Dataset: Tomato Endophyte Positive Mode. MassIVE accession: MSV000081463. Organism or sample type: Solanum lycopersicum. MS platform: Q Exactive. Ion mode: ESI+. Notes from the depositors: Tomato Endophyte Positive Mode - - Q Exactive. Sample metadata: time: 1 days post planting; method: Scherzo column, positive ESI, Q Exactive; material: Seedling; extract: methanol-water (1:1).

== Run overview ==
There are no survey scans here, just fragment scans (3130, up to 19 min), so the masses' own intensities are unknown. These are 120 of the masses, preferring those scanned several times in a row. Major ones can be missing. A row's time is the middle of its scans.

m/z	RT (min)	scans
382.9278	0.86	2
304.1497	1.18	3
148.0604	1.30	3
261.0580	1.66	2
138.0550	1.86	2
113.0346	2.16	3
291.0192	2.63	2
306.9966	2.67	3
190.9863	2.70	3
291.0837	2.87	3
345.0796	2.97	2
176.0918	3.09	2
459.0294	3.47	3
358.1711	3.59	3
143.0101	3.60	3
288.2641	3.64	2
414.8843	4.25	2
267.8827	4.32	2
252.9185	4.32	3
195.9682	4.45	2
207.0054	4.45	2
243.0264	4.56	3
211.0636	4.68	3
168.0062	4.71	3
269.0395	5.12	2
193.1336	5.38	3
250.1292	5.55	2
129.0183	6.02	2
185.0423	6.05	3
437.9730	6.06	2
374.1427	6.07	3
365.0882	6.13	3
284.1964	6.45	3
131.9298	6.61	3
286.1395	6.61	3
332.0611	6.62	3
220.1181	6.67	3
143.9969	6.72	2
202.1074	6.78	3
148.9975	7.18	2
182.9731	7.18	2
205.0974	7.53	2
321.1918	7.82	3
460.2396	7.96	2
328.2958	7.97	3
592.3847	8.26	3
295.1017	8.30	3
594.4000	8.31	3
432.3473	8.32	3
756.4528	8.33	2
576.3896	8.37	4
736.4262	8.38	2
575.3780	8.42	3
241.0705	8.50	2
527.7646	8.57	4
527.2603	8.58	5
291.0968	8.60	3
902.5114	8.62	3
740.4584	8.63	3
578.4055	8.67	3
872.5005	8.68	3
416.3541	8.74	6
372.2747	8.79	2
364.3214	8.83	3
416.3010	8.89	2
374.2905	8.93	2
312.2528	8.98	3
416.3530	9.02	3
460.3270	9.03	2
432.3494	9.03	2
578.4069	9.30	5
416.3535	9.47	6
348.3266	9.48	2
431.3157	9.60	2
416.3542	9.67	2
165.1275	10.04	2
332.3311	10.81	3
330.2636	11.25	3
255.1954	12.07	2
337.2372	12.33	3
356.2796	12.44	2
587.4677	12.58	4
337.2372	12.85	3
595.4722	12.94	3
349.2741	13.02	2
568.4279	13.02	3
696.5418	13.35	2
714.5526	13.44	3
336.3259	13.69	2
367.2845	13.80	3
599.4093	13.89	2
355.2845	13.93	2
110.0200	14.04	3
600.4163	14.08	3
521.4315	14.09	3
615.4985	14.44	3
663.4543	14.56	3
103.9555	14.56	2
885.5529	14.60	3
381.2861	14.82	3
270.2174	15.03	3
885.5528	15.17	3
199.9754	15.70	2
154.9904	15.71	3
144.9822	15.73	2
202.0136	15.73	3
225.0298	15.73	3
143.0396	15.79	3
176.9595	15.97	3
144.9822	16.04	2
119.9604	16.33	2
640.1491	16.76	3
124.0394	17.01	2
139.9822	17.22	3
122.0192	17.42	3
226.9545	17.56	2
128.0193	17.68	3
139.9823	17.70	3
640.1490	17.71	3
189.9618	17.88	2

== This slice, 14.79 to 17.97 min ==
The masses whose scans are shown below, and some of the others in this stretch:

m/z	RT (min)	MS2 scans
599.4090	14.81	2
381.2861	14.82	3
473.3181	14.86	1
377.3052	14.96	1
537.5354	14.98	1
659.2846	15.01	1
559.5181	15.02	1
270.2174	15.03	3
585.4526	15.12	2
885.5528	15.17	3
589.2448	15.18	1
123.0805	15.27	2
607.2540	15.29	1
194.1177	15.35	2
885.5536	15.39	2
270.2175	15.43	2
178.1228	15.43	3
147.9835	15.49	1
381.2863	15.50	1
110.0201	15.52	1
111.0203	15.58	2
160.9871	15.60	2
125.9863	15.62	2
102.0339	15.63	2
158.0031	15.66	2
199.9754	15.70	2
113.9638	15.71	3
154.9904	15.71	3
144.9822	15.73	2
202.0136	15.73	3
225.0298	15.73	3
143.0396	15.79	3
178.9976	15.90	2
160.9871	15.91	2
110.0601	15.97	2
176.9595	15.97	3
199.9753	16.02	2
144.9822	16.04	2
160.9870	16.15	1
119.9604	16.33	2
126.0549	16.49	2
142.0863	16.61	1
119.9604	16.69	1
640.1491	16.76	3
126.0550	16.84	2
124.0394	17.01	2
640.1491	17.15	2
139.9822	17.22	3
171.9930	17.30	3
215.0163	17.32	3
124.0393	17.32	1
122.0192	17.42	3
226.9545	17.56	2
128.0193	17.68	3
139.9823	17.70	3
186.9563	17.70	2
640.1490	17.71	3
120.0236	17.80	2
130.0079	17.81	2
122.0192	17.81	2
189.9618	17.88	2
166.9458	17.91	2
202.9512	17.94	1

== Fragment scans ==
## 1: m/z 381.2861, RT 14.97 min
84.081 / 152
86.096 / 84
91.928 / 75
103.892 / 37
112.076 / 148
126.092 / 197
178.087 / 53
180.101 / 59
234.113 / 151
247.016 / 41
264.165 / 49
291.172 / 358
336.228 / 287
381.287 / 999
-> C20H37N4O3+; most likely C20H36N4O3 as [M+H]+. No structure assigned. A better scan would help confirm this.
Peak assignments:
381.287 = C20H37N4O3+ precursor
336.228 = C18H30N3O3+ (loss of C2H7N)
180.101 = C10H14NO2+
178.087 = C10H12NO2+
126.092 = C7H12NO+
112.076 = C6H10NO+
86.096 = C5H12N+
84.081 = C5H10N+

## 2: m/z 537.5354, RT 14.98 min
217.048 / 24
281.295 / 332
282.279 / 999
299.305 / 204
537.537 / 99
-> Likely N-[2-(hexadecanoylamino)ethyl]hexadecanamide, CCCCCCCCCCCCCCCC(=O)NCCNC(=O)CCCCCCCCCCCCCCC or a close isomer (C34H68N2O2, [M+H]+). Likely class: Fatty Acyls.
Peak assignments:
537.537 = C34H69N2O2+ precursor
299.305 = C18H39N2O+
282.279 = C18H36NO+
281.295 = C18H37N2+

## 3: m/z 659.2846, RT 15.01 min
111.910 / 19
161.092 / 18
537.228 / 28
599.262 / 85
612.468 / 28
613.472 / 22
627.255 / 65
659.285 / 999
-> Ion formula C37H40N4NaO6+; adduct and structure open. This ion alone may not settle the call.

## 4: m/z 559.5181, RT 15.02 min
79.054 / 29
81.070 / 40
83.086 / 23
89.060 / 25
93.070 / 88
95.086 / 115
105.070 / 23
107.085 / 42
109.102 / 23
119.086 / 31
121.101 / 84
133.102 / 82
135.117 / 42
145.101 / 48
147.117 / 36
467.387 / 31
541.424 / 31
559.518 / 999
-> Appears at about the same time as scan 2, and the two masses fit one molecule, C34H68N2O2, as [M+H]+ there and [M+Na]+ here. [M+Na]+ of C34H68N2O2; a weak lead is N-[2-(hexadecanoylamino)ethyl]hexadecanamide, CCCCCCCCCCCCCCCC(=O)NCCNC(=O)CCCCCCCCCCCCCCC or something close to it. Likely class: Fatty Acyls. This ion alone may not settle the call.
Peak assignments:
559.518 = C34H68N2NaO2+ precursor
147.117 = C11H15+
145.101 = C11H13+
135.117 = C10H15+
133.102 = C10H13+
121.101 = C9H13+
119.086 = C9H11+
109.102 = C8H13+
107.085 = C8H11+
105.070 = C8H9+
95.086 = C7H11+
93.070 = C7H9+
83.086 = C6H11+
81.070 = C6H9+
79.054 = C6H7+

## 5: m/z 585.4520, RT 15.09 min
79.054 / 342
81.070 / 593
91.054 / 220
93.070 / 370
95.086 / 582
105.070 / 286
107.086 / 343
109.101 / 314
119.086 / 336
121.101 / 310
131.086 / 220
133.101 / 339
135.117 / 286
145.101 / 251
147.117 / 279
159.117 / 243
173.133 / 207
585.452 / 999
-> Tentative composition C37H61O5+.
Peak assignments:
585.452 = C37H61O5+ precursor
173.133 = C13H17+
159.117 = C12H15+
147.117 = C11H15+
145.101 = C11H13+
135.117 = C10H15+
133.101 = C10H13+
131.086 = C10H11+
121.101 = C9H13+
119.086 = C9H11+
109.101 = C8H13+
107.086 = C8H11+
105.070 = C8H9+
95.086 = C7H11+
93.070 = C7H9+
91.054 = C7H7+
81.070 = C6H9+
79.054 = C6H7+

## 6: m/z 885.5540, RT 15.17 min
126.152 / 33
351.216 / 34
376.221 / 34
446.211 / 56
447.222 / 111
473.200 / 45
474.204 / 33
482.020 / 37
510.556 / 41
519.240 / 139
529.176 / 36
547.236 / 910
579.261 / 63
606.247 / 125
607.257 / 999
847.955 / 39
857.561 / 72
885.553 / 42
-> [M+H]+ of C55H72N4O6; a weak lead is Pheophytin-b, C=Cc1c(C)c2cc3nc(c4c5[nH]c(cc6nc(cc1[nH]2)C(C=O)=C6CC)c(C)c5C(=O)C4C(=O)OC)C(CCC(=O)OCC=C(C)CCCC(C)CCCC(C)CCCC(C)C)C3C or something close to it. Likely class: Tetrapyrroles and derivatives.
Peak assignments:
885.553 = C55H73N4O6+ precursor
857.561 = C54H73N4O5+ (loss of CO)
607.257 = C35H35N4O6+
606.247 = C35H34N4O6+•
579.261 = C34H35N4O5+
547.236 = C33H31N4O4+
519.240 = C32H31N4O3+
447.222 = C22H31N4O6+
446.211 = C31H28NO2+

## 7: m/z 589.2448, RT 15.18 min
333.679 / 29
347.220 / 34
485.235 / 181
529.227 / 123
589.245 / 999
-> Tentative composition C35H33N4O5+. This ion alone may not settle the call.

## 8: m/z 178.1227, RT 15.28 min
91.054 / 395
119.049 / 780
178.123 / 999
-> Ion formula C11H16NO+; adduct and structure open.
Chance of each structure for C11H16NO [M]+:
trimethyl(phenacyl)azanium, C[N+](C)(C)CC(=O)c1ccccc1 28%
(2-formylphenyl)methyl-trimethylazanium, C[N+](C)(C)Cc1ccccc1C=O 18%
[(E)-2-(4-hydroxyphenyl)ethenyl]-trimethylazanium, C[N+](C)(C)C=Cc1ccc(O)cc1 13%
trimethyl-(4-methylbenzoyl)azanium, Cc1ccc(C(=O)[N+](C)(C)C)cc1 5%
other 36%
Peak assignments:
178.123 = C11H16NO+ precursor
119.049 = C8H7O+ (loss of C3H9N)
91.054 = C7H7+ (loss of C4H9NO)

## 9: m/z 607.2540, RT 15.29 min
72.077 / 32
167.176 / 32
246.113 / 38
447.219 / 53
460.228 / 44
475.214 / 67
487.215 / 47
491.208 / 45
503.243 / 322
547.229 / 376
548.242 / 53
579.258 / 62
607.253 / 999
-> Tentative composition C35H35N4O6+. A better scan would help confirm this.

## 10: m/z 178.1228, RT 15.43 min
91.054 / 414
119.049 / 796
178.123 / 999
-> Ion formula C11H16NO+; adduct and structure open.
Chance of each structure for C11H16NO [M]+:
trimethyl(phenacyl)azanium, C[N+](C)(C)CC(=O)c1ccccc1 28%
(2-formylphenyl)methyl-trimethylazanium, C[N+](C)(C)Cc1ccccc1C=O 18%
[(E)-2-(4-hydroxyphenyl)ethenyl]-trimethylazanium, C[N+](C)(C)C=Cc1ccc(O)cc1 13%
trimethyl-(4-methylbenzoyl)azanium, Cc1ccc(C(=O)[N+](C)(C)C)cc1 5%
other 36%
Peak assignments:
178.123 = C11H16NO+ precursor
119.049 = C8H7O+ (loss of C3H9N)
91.054 = C7H7+ (loss of C4H9NO)

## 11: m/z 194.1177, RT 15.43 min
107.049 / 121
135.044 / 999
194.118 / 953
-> Ion formula C11H16NO2+; adduct and structure open.
Peak assignments:
194.118 = C11H16NO2+ precursor
135.044 = C8H7O2+ (loss of C3H9N)
107.049 = C7H7O+ (loss of C4H9NO)

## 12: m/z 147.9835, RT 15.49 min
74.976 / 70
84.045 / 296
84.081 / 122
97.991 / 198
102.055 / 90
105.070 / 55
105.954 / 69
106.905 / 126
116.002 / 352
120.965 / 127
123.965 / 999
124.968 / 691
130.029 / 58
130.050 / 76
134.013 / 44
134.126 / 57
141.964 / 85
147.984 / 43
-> Reads as inorganic or metal-containing ion. A better scan would help confirm this.

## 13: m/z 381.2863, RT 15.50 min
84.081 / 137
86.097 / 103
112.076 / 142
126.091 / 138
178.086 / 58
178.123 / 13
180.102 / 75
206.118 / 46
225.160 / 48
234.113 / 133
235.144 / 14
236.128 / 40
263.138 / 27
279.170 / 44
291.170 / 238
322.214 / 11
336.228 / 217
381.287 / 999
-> Neutral losses: C2H7N to 336.228. Fragments with one fitting formula: 126.091 C7H12NO+, 112.076 C6H10NO+, 86.097 C5H12N+, 84.081 C5H10N+. Possible markers: 86.097 (leucine or isoleucine immonium), 84.081 (lysine or pipecolate immonium). Tentative formulas, best first: C20H37N4O3+ 0.16.

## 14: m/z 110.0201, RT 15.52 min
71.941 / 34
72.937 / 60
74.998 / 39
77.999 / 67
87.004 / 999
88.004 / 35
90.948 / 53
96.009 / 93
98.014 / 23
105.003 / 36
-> Reads as inorganic or metal-containing ion.

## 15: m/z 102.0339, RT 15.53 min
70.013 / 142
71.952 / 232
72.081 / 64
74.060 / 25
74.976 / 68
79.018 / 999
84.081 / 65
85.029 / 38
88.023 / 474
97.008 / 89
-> No confident match or formula.

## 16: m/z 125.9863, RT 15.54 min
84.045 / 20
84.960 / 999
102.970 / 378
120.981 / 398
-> Reads as calcium adduct ion (CaC3H4NO2+).

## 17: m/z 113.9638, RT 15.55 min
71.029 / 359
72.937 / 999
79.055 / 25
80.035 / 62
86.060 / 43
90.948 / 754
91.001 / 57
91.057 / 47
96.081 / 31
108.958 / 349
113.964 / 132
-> Reads as iron adduct ion (FeC2H4NO+).

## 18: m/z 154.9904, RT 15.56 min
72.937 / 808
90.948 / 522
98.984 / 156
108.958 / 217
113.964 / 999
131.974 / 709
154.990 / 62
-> Reads as inorganic or metal-containing ion.

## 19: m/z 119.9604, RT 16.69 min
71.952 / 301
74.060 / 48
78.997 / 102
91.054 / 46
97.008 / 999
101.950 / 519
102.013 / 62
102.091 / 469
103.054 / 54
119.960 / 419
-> Neutral losses: H2O to 101.950.

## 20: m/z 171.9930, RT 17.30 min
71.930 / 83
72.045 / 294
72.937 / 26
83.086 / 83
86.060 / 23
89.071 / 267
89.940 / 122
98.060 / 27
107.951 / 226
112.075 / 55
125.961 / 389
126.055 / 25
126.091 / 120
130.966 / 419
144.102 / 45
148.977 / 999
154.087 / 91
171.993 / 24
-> Reads as iron adduct ion (FeC4H8N2O2+).

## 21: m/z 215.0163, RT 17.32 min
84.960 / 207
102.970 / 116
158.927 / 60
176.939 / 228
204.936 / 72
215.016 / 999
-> Reads as inorganic or metal-containing ion.

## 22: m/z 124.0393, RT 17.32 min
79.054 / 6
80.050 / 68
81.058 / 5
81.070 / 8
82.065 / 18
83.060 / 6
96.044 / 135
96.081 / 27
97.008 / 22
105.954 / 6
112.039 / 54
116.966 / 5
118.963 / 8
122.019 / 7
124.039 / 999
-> Tentative composition C6H6NO2+. The call may need more than this one scan.
Chance of each structure for C6H5NO2 [M+H]+:
nicotinic acid, O=C(O)c1cccnc1 19%
Isonicotinic acid, O=C(O)c1ccncc1 3%
1,4-dihydrofuro[3,4-b]pyrrol-6-one, O=C1OCc2cc[nH]c21 3%
other 75%
Peak assignments:
124.039 = C6H6NO2+ precursor
96.044 = C5H6NO+ (loss of CO)
80.050 = C5H6N+ (loss of CO2)

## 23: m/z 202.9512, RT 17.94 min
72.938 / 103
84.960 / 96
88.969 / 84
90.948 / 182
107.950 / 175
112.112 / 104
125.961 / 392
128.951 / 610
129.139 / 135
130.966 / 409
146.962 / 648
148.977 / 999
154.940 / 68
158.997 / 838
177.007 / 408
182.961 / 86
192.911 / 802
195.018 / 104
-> Reads as inorganic or metal-containing ion.

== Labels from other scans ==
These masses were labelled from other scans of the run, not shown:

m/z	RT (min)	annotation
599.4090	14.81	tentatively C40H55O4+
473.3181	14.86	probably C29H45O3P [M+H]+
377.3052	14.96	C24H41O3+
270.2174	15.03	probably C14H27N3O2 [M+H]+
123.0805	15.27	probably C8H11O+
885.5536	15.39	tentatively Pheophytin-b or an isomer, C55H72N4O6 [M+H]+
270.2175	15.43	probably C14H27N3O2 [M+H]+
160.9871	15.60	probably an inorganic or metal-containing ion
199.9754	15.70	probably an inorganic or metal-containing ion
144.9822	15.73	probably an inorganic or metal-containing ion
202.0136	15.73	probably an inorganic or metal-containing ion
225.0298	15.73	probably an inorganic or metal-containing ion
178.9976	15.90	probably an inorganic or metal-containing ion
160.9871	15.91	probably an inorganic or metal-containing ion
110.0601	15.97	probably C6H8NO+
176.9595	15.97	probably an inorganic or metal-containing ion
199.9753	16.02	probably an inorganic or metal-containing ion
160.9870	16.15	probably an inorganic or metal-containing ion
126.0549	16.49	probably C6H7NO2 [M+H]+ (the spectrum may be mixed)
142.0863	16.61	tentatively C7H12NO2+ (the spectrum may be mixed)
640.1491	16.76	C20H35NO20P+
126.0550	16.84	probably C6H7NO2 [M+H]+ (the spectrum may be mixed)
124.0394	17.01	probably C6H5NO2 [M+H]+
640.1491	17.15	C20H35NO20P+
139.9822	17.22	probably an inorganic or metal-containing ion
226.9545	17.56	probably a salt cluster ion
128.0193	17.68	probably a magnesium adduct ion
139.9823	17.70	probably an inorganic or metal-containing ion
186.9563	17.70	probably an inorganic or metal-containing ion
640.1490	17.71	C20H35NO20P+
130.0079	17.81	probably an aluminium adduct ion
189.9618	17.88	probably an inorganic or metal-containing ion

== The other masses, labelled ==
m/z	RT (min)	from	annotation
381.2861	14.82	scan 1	probably C20H36N4O3 [M+H]+
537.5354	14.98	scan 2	likely N-[2-(hexadecanoylamino)ethyl]hexadecanamide or an isomer, C34H68N2O2 [M+H]+, usually a lab contaminant
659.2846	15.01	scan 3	probably C37H40N4NaO6+
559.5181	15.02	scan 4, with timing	probably [M+Na]+ of the molecule that gives 537.5354 (likely N-[2-(hexadecanoylamino)ethyl]hexadecanamide or an isomer), usually a lab contaminant
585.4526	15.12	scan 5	tentatively C37H61O5+
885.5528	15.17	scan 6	tentatively Pheophytin-b or an isomer, C55H72N4O6 [M+H]+
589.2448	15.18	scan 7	tentatively C35H33N4O5+
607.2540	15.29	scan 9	tentatively C35H35N4O6+
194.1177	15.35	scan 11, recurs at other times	C11H16NO2+ (perhaps background, or a peak's tail)
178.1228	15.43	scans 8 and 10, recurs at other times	C11H16NO+ (perhaps background, or a peak's tail)
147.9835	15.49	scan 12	probably an inorganic or metal-containing ion
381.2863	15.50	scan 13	no label
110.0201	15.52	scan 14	probably an inorganic or metal-containing ion
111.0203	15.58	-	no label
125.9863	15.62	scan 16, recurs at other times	probably a calcium adduct ion (perhaps background, or a peak's tail)
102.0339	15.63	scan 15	no label
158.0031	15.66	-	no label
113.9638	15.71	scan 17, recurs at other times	probably an iron adduct ion (perhaps background, or a peak's tail)
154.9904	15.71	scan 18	probably an inorganic or metal-containing ion
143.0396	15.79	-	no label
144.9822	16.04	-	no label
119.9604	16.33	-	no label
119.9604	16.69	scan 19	no label
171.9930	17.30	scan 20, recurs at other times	probably an iron adduct ion (perhaps background, or a peak's tail)
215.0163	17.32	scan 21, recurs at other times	probably an inorganic or metal-containing ion (perhaps background, or a peak's tail)
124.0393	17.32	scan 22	tentatively C6H6NO2+
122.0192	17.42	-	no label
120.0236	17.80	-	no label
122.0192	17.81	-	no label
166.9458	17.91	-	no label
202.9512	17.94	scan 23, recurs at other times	probably an inorganic or metal-containing ion (perhaps background, or a peak's tail)

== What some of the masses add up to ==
- At 14.98 min, 2 masses probably come from one molecule, likely N-[2-(hexadecanoylamino)ethyl]hexadecanamide or an isomer (C34H68N2O2), usually a lab contaminant: 537.5354 [M+H]+ and 559.5181 [M+Na]+.